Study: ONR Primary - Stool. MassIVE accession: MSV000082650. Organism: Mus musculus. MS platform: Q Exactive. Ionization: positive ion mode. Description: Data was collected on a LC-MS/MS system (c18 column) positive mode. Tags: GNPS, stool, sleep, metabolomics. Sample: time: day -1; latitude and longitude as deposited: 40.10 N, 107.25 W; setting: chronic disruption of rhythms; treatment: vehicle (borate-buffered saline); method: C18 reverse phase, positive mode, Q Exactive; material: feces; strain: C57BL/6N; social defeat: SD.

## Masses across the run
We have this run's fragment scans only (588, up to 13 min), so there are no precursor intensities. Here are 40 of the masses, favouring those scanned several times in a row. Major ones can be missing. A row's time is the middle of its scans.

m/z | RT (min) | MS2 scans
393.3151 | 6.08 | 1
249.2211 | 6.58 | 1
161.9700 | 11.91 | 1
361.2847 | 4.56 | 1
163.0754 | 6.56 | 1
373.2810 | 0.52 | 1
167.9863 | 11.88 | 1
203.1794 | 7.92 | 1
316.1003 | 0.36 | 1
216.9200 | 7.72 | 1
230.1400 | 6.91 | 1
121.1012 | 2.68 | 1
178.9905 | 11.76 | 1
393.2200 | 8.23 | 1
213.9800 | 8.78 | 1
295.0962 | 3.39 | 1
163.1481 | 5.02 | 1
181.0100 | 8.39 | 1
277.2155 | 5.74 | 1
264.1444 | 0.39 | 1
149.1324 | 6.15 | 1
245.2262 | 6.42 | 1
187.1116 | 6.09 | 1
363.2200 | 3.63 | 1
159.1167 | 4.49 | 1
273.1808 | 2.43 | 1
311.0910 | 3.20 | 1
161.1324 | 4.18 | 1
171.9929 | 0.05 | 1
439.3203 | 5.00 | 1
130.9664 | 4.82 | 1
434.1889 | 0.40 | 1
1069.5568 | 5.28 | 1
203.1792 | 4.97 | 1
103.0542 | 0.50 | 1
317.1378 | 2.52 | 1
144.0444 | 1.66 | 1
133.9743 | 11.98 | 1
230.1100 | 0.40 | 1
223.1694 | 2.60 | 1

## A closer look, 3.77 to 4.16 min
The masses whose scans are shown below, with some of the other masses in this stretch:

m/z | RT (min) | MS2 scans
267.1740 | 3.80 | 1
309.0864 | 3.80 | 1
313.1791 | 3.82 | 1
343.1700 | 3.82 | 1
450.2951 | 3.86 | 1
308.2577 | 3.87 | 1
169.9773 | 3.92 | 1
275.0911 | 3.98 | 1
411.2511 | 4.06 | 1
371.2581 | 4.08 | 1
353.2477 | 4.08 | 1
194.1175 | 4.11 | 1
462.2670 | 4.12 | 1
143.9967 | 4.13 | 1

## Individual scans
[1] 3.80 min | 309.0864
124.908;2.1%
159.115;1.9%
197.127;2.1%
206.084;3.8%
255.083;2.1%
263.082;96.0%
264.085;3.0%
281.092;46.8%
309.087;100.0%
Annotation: Likely Flazin, O=C(O)c1cc2c([nH]c3ccccc32)c(-c2ccc(CO)o2)n1 (C17H12N2O4, [M+H]+). (p = 0.74).
Peaks:
- 309.087: C17H13N2O4+ (precursor)
- 281.092: C16H13N2O3+ loss of CO
- 263.082: C16H11N2O2+ loss of CH2O2
Candidates for C17H12N2O4 [M+H]+, with the chance of each:
- Flazin, O=C(O)c1cc2c([nH]c3ccccc32)c(-c2ccc(CO)o2)n1 (0.74)
- none of these (0.26)

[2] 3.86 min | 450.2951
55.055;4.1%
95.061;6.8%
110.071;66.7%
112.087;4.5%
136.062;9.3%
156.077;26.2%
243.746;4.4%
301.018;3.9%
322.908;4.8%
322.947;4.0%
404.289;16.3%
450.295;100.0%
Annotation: C24H40N3O5+; most likely C24H39N3O5 as [M+H]+. No structure assigned. A better scan would help confirm this. (p = 0.73).
Peaks:
- 450.295: C24H40N3O5+ (precursor)
- 404.289: C23H38N3O3+ loss of CH2O2
- 156.077: C6H10N3O2+
- 112.087: C5H10N3+
- 110.071: C5H8N3+
- 95.061: C5H7N2+
- 55.055: C4H7+

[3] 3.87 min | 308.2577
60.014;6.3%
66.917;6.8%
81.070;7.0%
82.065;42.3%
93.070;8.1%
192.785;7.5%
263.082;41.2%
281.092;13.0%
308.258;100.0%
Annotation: Composition C19H34NO2+; not identified further. A better scan would help confirm this.

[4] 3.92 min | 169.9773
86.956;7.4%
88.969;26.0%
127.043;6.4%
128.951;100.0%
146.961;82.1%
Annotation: Reads as inorganic or metal-containing ion. (p = 0.80)

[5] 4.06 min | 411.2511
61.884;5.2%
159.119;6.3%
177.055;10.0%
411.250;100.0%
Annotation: Ion formula probably C24H36NaO4+.

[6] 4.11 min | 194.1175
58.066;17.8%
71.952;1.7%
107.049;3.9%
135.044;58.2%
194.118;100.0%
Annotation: Tentatively (4-carboxyphenyl)methyl-trimethylazanium, C[N+](C)(C)Cc1ccc(C(=O)O)cc1 (C11H16NO2, [M]+). (p = 0.58).
Peaks:
- 194.118: C11H16NO2+ (precursor)
- 135.044: C8H7O2+ loss of C3H9N
- 107.049: C7H7O+ loss of C4H9NO
- 58.066: C3H8N+
Candidates for C11H16NO2 [M]+, with the chance of each:
- (4-carboxyphenyl)methyl-trimethylazanium, C[N+](C)(C)Cc1ccc(C(=O)O)cc1 (0.58)
- (3-carboxyphenyl)methyl-trimethylazanium, C[N+](C)(C)Cc1cccc(C(=O)O)c1 (0.06)
- none of these (0.36)

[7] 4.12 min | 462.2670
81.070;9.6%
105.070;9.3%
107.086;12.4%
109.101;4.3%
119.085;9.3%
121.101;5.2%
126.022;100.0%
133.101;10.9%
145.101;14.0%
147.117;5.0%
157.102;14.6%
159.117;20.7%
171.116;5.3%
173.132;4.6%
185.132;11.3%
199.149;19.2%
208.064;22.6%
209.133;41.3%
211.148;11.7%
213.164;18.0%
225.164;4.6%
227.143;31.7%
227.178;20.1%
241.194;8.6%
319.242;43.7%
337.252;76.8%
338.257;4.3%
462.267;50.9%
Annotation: Ion formula probably C26H40NO4S+. (p = 0.64).
Peaks:
- 462.267: C26H40NO4S+ (precursor)
- 337.252: C24H33O+
- 319.242: C24H31+
- 241.194: C18H25+
- 227.143: C16H19O+
- 225.164: C17H21+
- 213.164: C16H21+
- 211.148: C16H19+
- 209.133: C16H17+
- 208.064: C7H14NO4S+
- 199.149: C15H19+
- 185.132: C14H17+
- 173.132: C13H17+
- 171.116: C13H15+
- 159.117: C12H15+
- 157.102: C12H13+
- 147.117: C11H15+
- 145.101: C11H13+
- 133.101: C10H13+
- 126.022: C2H8NO3S+
- 121.101: C9H13+
- 119.085: C9H11+
- 109.101: C8H13+
- 107.086: C8H11+
- 105.070: C8H9+
- 81.070: C6H9+

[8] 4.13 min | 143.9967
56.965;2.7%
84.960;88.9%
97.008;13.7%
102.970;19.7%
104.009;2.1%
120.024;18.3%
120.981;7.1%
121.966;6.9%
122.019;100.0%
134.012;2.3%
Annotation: Reads as inorganic or metal-containing ion. A better scan would help confirm this. (p = 0.78)

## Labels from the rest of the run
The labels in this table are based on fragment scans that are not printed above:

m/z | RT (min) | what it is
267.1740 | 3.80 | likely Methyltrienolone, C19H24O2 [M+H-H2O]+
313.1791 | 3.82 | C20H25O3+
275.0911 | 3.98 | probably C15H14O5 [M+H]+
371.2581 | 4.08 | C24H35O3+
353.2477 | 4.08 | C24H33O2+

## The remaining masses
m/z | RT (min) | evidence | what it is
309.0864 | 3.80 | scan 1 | likely Flazin, C17H12N2O4 [M+H]+
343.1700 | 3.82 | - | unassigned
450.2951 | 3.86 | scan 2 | probably C24H39N3O5 [M+H]+
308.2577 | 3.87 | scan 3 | probably C19H34NO2+
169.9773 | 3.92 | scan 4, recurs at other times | probably an inorganic or metal-containing ion (perhaps background, or a peak's tail)
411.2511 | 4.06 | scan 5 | tentatively C24H36NaO4+
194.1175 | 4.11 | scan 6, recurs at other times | tentatively (4-carboxyphenyl)methyl-trimethylazanium, C11H16NO2 [M]+, usually a lab contaminant (perhaps background, or a peak's tail)
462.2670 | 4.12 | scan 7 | tentatively C26H40NO4S+
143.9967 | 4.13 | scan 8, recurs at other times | probably an inorganic or metal-containing ion (perhaps background, or a peak's tail)